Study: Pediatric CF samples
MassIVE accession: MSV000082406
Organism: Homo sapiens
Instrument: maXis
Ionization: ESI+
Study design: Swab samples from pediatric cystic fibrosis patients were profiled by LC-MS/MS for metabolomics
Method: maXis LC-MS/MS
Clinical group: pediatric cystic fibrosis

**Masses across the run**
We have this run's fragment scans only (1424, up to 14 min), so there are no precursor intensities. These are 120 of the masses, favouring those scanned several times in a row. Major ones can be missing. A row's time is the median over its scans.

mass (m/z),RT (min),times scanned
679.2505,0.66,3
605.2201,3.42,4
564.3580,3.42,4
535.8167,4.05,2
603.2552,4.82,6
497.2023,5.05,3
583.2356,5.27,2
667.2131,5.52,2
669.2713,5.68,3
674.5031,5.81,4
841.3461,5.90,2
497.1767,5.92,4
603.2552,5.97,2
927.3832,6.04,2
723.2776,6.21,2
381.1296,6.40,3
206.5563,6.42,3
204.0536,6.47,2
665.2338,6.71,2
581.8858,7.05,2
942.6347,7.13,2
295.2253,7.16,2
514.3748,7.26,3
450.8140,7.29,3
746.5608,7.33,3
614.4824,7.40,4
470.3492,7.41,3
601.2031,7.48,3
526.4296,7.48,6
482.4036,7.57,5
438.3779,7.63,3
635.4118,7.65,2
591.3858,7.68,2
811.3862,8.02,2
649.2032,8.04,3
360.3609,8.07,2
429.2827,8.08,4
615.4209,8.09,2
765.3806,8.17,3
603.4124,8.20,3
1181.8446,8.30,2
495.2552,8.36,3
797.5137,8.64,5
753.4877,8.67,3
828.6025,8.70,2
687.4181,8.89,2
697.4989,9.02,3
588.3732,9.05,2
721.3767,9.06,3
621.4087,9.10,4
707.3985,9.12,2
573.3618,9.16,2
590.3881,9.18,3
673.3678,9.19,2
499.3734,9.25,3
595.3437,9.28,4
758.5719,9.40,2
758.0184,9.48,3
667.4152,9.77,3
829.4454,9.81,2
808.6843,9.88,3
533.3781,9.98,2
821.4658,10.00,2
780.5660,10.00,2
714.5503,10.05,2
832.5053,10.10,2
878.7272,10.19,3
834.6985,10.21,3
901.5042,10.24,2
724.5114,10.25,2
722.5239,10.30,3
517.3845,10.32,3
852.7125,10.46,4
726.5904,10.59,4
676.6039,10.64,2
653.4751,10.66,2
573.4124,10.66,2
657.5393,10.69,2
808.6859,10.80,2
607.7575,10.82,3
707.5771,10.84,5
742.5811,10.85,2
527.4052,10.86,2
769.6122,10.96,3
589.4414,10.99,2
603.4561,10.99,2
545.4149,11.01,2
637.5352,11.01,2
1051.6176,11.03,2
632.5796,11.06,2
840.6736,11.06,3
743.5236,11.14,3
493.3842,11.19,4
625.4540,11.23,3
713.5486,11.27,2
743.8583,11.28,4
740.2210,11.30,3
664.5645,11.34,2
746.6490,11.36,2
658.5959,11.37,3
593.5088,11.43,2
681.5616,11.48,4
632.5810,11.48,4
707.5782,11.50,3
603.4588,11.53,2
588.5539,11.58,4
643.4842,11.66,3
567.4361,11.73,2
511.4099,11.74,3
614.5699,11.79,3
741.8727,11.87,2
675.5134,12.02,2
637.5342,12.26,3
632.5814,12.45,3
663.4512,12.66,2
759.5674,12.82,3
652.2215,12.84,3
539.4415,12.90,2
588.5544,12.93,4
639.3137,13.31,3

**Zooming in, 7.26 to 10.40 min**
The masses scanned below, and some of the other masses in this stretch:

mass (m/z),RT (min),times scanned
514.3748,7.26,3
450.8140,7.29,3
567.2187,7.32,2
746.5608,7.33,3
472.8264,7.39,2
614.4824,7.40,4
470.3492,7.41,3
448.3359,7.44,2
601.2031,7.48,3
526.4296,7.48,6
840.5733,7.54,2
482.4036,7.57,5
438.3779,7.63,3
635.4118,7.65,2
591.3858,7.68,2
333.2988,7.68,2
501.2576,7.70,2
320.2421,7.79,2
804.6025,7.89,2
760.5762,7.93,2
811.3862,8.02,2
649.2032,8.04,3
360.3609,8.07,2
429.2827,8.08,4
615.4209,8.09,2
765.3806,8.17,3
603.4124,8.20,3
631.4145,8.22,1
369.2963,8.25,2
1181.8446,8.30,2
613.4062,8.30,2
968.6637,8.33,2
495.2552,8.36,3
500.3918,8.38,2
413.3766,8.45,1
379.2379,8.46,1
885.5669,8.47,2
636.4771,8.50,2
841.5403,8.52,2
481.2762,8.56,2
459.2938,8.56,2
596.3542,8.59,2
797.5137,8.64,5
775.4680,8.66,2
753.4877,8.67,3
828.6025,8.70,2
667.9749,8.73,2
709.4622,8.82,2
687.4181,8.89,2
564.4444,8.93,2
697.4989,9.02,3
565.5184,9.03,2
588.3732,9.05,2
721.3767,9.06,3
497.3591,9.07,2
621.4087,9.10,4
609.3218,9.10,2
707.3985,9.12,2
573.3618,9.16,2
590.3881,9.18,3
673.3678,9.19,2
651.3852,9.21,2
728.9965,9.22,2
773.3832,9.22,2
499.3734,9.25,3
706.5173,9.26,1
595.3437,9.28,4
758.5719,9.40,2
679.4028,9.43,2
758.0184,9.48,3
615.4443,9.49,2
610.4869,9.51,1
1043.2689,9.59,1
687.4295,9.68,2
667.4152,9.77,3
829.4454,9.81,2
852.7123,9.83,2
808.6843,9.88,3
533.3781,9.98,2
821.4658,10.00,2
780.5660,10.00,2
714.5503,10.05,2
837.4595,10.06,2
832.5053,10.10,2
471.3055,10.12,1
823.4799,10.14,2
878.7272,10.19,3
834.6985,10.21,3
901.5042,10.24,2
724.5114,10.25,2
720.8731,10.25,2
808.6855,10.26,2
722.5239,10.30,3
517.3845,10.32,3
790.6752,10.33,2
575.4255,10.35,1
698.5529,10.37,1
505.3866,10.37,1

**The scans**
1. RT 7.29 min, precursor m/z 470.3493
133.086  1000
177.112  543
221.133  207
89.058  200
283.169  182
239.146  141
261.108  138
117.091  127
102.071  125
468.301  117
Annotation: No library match. No formula scored well. By mass alone: 133.086 C6H13O3+, 117.091 C6H13O2+. Possible markers: 133.086 (polyethylene glycol unit).

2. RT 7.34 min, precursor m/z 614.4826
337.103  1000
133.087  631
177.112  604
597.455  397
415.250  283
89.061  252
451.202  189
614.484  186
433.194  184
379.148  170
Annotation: The ion is C31H68NO10+. A better scan would help confirm this.

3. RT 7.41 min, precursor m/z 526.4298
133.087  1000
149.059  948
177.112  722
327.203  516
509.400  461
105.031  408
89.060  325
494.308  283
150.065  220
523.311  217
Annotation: Tentative composition C27H60NO8+. (p = 0.57).
Structure candidates for C27H56O8 [M+NH4]+, most likely first: CCCCCCCCCCCCCOCCOCCOCCOCCOCCOCCOCCO (0.06); CC(C)CCCCCCCCCCOCCOCCOCCOCCOCCOCCOCCO (0.04); other (0.90)

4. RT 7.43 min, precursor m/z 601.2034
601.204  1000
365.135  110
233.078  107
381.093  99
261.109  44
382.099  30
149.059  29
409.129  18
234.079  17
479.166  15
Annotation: Tentative composition C32H34NaO10+. A better scan would help confirm this. (p = 0.81)

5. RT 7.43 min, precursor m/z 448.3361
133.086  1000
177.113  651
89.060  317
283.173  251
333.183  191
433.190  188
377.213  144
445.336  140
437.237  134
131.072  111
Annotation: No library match. No formula scored well. By mass alone: 133.086 C6H13O3+, 89.060 C4H9O2+. Possible markers: 133.086 (polyethylene glycol unit), 89.060 (polyethylene glycol unit).

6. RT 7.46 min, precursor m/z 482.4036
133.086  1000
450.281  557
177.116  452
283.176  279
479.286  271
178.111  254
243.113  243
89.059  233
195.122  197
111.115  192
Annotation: The ion is C25H56NO7+. A better scan would help confirm this. Much of the strong signal is not assigned to this ion.

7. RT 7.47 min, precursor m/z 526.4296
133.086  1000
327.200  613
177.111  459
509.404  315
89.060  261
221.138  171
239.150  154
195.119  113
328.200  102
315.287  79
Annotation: Tentative composition C27H60NO8+. A better scan would help confirm this. (p = 0.79)

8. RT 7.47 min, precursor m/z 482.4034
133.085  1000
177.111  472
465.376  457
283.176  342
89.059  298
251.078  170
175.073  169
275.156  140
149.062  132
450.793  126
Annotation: Ion C25H56NO7+, likely [M+NH4]+ of C25H52O7; structure open. (p = 0.92). Class: Organooxygen compounds. A better scan would help confirm this.
Structure candidates for C25H52O7 [M+NH4]+, most likely first: CCCCCCCCCCCCCOCCOCCOCCOCCOCCOCCO (0.16); CC(C)CCCCCCCCCCOCCOCCOCCOCCOCCOCCO (0.12); other (0.72)

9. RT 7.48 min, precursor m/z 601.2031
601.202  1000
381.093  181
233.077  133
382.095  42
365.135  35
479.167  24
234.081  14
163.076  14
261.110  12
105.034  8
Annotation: Tentative composition C32H34NaO10+. A better scan would help confirm this. (p = 0.79)

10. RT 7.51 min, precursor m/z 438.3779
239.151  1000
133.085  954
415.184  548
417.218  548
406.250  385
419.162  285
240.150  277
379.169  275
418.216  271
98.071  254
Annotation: Tentative composition C23H52NO6+. A better scan would help confirm this. Much of the strong signal is not assigned to this ion.

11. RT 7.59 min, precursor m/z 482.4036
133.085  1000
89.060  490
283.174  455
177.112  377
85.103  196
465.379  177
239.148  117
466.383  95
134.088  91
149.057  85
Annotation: Ion C25H56NO7+, likely [M+NH4]+ of C25H52O7; structure open. (p = 0.92). Class: Organooxygen compounds. A better scan would help confirm this.
Structure candidates for C25H52O7 [M+NH4]+, most likely first: CCCCCCCCCCCCCOCCOCCOCCOCCOCCOCCO (0.16); CC(C)CCCCCCCCCCOCCOCCOCCOCCOCCOCCO (0.12); other (0.72)

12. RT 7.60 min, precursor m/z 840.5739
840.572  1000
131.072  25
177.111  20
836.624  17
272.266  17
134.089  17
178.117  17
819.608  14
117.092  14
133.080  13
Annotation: Tentative composition C46H83NO10P+. A better scan would help confirm this.

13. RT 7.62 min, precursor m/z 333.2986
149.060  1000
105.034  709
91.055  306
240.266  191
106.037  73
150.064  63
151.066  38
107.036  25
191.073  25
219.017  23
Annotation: Tentative composition C19H41O4+. A better scan would help confirm this.

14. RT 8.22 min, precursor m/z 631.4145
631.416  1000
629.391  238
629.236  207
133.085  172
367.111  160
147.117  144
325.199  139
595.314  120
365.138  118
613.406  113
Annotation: Tentative composition C35H60NaO8+. This ion alone may not settle the call.

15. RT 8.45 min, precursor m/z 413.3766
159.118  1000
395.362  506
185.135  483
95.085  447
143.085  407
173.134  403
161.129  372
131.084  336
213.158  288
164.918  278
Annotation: Fragment formulas: 143.085 C11H11+, 95.085 C7H11+. The ion is C29H49O+.

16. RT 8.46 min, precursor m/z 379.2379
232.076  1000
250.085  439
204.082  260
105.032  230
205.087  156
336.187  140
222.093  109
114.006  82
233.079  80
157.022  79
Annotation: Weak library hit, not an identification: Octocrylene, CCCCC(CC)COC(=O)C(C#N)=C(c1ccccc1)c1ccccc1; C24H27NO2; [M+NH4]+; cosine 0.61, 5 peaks. No formula scored well.

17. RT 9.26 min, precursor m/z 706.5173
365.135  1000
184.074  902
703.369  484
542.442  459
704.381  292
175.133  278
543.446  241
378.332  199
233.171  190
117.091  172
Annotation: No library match. No formula scored well. By mass alone: 117.091 C6H13O2+.

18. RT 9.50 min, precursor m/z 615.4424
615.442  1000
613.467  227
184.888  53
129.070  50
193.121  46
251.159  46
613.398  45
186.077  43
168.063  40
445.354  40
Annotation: Tentative composition C32H64NaO9+. This ion alone may not settle the call.

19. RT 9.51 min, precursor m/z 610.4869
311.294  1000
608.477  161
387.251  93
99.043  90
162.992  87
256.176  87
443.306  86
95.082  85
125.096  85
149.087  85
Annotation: Tentatively CCCCCCCCCCCCCCCCCC(=O)OCCOCCOCCOCCOCCOCCOCCO or a related isomer (C32H64O9, [M+NH4]+). A better scan would help confirm this. (p = 0.53)

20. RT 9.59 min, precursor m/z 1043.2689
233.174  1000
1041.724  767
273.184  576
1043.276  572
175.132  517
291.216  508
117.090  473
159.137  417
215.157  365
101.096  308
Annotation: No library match. No formula scored well. By mass alone: 101.096 C6H13O+.

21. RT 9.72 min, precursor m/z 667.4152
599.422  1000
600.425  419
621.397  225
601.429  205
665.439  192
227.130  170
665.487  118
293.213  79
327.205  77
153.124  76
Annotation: Tentative composition C38H60NaO8+. A better scan would help confirm this. Much of the strong signal is not assigned to this ion.

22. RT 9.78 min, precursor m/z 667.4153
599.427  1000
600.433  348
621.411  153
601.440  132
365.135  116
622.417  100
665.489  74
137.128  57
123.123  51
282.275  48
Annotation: Tentative composition C38H60NaO8+. A better scan would help confirm this. (p = 0.80)

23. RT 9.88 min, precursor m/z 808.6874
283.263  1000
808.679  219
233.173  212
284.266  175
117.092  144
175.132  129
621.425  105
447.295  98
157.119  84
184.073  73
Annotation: Tentatively CCCCCCCCCCCCCCCC(=O)OCCOCCOCCOCCOCCOCCOCCOCCOCCCCCCCCCCCCC or a related isomer (C45H90O10, [M+NH4]+). A better scan would help confirm this. (p = 0.67)

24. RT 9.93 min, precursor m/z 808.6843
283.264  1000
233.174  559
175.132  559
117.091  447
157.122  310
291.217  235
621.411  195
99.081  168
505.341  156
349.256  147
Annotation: Tentative composition C45H94NO10+. A better scan would help confirm this. (p = 0.79)

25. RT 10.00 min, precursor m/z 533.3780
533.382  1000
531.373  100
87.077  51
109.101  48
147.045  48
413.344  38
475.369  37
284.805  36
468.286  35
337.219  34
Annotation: Tentative composition C30H54NaO6+. This ion alone may not settle the call.

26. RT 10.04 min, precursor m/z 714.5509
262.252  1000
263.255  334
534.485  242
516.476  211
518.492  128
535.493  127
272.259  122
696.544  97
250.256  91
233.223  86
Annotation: Assigned product ions: 534.485 C34H64NO3+, 516.476 C34H62NO2+, 262.252 C18H32N+. A weak lead: HexCer 34:2;O3, C40H75NO9, [M+H]+. (p = 0.51)

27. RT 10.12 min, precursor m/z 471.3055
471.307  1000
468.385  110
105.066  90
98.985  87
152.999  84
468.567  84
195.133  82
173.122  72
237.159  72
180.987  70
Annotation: Tentative composition C27H44NaO5+. This ion alone may not settle the call.

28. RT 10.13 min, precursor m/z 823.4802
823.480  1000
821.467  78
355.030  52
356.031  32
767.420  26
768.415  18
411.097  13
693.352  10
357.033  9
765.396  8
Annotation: Tentative composition C42H72NaO14+. A better scan would help confirm this.

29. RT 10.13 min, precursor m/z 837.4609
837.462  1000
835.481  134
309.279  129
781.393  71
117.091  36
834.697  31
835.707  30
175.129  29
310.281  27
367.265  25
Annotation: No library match. No formula scored well. By mass alone: 117.091 C6H13O2+.

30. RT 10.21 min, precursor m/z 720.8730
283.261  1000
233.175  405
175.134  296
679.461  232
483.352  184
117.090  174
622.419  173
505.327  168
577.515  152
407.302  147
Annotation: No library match. No formula scored well.

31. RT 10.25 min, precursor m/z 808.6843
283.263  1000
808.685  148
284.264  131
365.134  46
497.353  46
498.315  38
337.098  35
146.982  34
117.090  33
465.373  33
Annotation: Tentatively CCCCCCCCCCCCCCCC(=O)OCCOCCOCCOCCOCCOCCOCCOCCOCCCCCCCCCCCCC or a related isomer (C45H90O10, [M+NH4]+). A better scan would help confirm this. (p = 0.57)

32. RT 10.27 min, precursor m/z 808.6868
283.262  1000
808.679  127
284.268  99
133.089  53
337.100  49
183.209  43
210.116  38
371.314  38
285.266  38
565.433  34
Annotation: Tentative composition C45H94NO10+. (p = 0.59).
Structure candidates for C45H90O10 [M+NH4]+, most likely first: CCCCCCCCCCCCCCCC(=O)OCCOCCOCCOCCOCCOCCOCCOCCOCCCCCCCCCCCCC (0.48); other (0.52)

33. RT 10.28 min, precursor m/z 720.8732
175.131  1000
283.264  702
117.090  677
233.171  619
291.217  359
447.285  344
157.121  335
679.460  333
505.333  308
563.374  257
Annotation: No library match. No formula scored well.

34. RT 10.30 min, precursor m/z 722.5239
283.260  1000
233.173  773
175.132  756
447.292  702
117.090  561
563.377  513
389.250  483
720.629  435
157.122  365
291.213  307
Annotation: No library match. No formula scored well. By mass alone: 157.122 C9H17O2+.

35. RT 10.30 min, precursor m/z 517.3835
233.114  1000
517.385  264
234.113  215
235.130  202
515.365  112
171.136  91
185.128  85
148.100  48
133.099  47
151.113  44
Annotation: Tentative composition C30H54NaO5+. This ion alone may not settle the call. (p = 0.70)

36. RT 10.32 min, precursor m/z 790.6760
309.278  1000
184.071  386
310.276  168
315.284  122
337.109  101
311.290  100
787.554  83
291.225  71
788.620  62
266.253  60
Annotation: Fragment formulas: 309.278 C20H37O2+, 184.071 C7H10N3O3+. A weak lead: SM 39:1;O2, C44H89N2O6P, [M+NH4]+. (p = 0.57)

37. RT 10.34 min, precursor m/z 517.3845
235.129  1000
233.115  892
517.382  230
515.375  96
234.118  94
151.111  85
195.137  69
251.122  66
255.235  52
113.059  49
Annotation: Tentative composition C30H54NaO5+. This ion alone may not settle the call. (p = 0.66)

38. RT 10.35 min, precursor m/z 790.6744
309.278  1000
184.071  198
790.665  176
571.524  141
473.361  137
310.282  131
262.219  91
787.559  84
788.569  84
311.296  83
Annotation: Ion C45H92NO9+, likely [M+NH4]+ of C45H88O9; structure open. A better scan would help confirm this. (p = 0.74).
Structure candidates for C45H88O9 [M+NH4]+, most likely first: CCCCCCCCC=CCCCCCCCC(=O)OCCOCCOCCOCCOCCOCCOCCOCCCCCCCCCCCCC (in silico) (0.15); other (0.85)

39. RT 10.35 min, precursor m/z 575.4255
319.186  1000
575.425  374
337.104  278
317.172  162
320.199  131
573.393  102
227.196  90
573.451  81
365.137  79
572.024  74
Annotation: Fragments: 319.186 C17H28NaO4+, 317.172 C17H26NaO4+. Tentative composition C33H60NaO6+. (p = 0.54)

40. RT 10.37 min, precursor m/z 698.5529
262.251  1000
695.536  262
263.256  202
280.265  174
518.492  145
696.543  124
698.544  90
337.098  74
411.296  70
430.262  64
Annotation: Fragments: 518.492 C34H64NO2+, 411.296 C20H43O8+, 262.251 C18H32N+. Probably HexCer 34:2;O2, C40H75NO8, as [M+H]+. (p = 0.86)

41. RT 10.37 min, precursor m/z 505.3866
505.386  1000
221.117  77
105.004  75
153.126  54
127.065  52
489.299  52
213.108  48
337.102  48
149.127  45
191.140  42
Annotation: Fragments: 221.117 C13H17O3+, 153.126 C10H17O+. Tentative composition C31H53O5+.

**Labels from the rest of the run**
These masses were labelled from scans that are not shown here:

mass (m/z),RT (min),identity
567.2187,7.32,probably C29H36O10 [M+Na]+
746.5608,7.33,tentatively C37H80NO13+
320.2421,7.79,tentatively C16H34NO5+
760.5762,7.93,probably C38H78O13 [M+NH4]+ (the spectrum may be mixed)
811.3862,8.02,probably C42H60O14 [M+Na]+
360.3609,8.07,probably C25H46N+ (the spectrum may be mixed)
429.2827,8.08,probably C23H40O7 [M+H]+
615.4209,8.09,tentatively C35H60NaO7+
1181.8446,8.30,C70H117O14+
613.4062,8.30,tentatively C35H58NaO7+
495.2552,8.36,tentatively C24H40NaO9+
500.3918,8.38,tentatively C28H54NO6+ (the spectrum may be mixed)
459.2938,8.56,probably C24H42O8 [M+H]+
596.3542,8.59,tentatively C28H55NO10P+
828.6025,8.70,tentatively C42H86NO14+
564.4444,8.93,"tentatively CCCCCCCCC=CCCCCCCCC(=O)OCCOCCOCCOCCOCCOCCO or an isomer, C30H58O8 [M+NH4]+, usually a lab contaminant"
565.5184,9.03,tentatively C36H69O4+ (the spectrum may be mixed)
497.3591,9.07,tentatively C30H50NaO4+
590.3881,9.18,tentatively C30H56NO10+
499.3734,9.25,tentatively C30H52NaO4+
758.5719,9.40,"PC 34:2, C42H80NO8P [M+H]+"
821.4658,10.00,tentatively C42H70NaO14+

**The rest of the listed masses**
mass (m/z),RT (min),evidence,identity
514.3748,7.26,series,"probably a PEG-type polymer or detergent, in a series with steps of C2H4O"
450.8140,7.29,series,"probably a PEG-type polymer or detergent, in a series with steps of C2H4O"
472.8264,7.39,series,"probably a PEG-type polymer or detergent, in a series with steps of C2H4O"
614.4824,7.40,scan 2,"probably C31H68NO10+, in a PEG-type series, so probably a contaminant"
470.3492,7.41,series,"probably a PEG-type polymer or detergent, in a series with steps of C2H4O"
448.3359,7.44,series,"probably a PEG-type polymer or detergent, in a series with steps of C2H4O"
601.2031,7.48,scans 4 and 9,tentatively C32H34NaO10+
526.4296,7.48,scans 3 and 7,"tentatively C27H60NO8+, in a PEG-type series, so probably a contaminant"
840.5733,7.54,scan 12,tentatively C46H83NO10P+
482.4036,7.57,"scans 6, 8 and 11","probably C25H52O7 [M+NH4]+, in a PEG-type series, so probably a contaminant"
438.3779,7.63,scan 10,"tentatively C23H52NO6+ (the spectrum may be mixed), in a PEG-type series, so probably a contaminant"
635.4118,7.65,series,"probably a PEG-type polymer or detergent, in a series with steps of C2H4O"
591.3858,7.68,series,"probably a PEG-type polymer or detergent, in a series with steps of C2H4O"
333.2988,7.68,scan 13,tentatively C19H41O4+
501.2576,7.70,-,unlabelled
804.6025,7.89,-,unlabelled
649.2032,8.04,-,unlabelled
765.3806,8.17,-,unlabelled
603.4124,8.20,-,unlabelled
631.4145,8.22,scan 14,tentatively C35H60NaO8+
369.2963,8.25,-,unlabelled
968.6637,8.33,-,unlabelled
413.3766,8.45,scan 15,probably C29H49O+
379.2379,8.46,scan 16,unlabelled
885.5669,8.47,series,"probably a PEG-type polymer or detergent, in a series with steps of C2H4O"
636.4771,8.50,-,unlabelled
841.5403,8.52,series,"probably a PEG-type polymer or detergent, in a series with steps of C2H4O"
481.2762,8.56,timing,probably [M+Na]+ of the molecule that gives 459.2938 (C24H42O8)
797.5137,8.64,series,"probably a PEG-type polymer or detergent, in a series with steps of C2H4O"
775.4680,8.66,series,"probably a PEG-type polymer or detergent, in a series with steps of C2H4O"
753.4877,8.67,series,"probably a PEG-type polymer or detergent, in a series with steps of C2H4O"
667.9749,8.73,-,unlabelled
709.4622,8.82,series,"probably a PEG-type polymer or detergent, in a series with steps of C2H4O"
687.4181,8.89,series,"probably a PEG-type polymer or detergent, in a series with steps of C2H4O"
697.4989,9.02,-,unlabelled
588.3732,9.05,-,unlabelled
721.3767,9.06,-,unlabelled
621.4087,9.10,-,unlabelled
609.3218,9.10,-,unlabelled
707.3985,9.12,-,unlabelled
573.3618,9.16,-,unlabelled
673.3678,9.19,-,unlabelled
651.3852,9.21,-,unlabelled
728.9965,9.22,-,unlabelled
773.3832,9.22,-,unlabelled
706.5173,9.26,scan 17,unlabelled
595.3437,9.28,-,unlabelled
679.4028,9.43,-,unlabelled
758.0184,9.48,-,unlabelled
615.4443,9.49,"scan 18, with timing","probably [M+Na]+ of the molecule that gives 610.4869 (tentatively CCCCCCCCCCCCCCCCCC(=O)OCCOCCOCCOCCOCCOCCOCCO or an isomer), usually a lab contaminant"
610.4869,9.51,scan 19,"tentatively CCCCCCCCCCCCCCCCCC(=O)OCCOCCOCCOCCOCCOCCOCCO or an isomer, C32H64O9 [M+NH4]+, usually a lab contaminant"
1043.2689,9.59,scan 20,unlabelled
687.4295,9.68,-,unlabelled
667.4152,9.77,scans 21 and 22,tentatively C38H60NaO8+ (the spectrum may be mixed)
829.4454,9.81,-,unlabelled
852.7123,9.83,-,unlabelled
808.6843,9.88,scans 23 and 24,"tentatively CCCCCCCCCCCCCCCC(=O)OCCOCCOCCOCCOCCOCCOCCOCCOCCCCCCCCCCCCC or an isomer, C45H90O10 [M+NH4]+, usually a lab contaminant"
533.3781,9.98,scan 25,tentatively C30H54NaO6+
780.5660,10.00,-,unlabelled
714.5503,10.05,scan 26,"tentatively HexCer 34:2;O3, C40H75NO9 [M+H]+"
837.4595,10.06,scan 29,unlabelled
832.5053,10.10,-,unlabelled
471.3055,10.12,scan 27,tentatively C27H44NaO5+
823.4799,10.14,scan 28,tentatively C42H72NaO14+
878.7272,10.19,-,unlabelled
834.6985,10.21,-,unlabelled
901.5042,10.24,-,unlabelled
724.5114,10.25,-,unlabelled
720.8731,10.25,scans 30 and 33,unlabelled
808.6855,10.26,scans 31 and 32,"tentatively CCCCCCCCCCCCCCCC(=O)OCCOCCOCCOCCOCCOCCOCCOCCOCCCCCCCCCCCCC or an isomer, C45H90O10 [M+NH4]+, usually a lab contaminant"
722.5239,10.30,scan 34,unlabelled
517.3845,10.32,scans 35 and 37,tentatively C30H54NaO5+
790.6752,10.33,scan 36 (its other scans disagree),"tentatively SM 39:1;O2, C44H89N2O6P [M+NH4]+"
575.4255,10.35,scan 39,tentatively C33H60NaO6+
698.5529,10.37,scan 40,"likely HexCer 34:2;O2, C40H75NO8 [M+H]+"
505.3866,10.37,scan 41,tentatively C31H53O5+

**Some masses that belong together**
- At 8.56 min, 2 masses probably come from one molecule, C24H42O8: 459.2938 [M+H]+ and 481.2762 [M+Na]+.
- At 9.51 min, 2 masses probably come from one molecule, tentatively CCCCCCCCCCCCCCCCCC(=O)OCCOCCOCCOCCOCCOCCOCCO or an isomer (C32H64O9), usually a lab contaminant: 610.4869 [M+NH4]+ and 615.4443 [M+Na]+.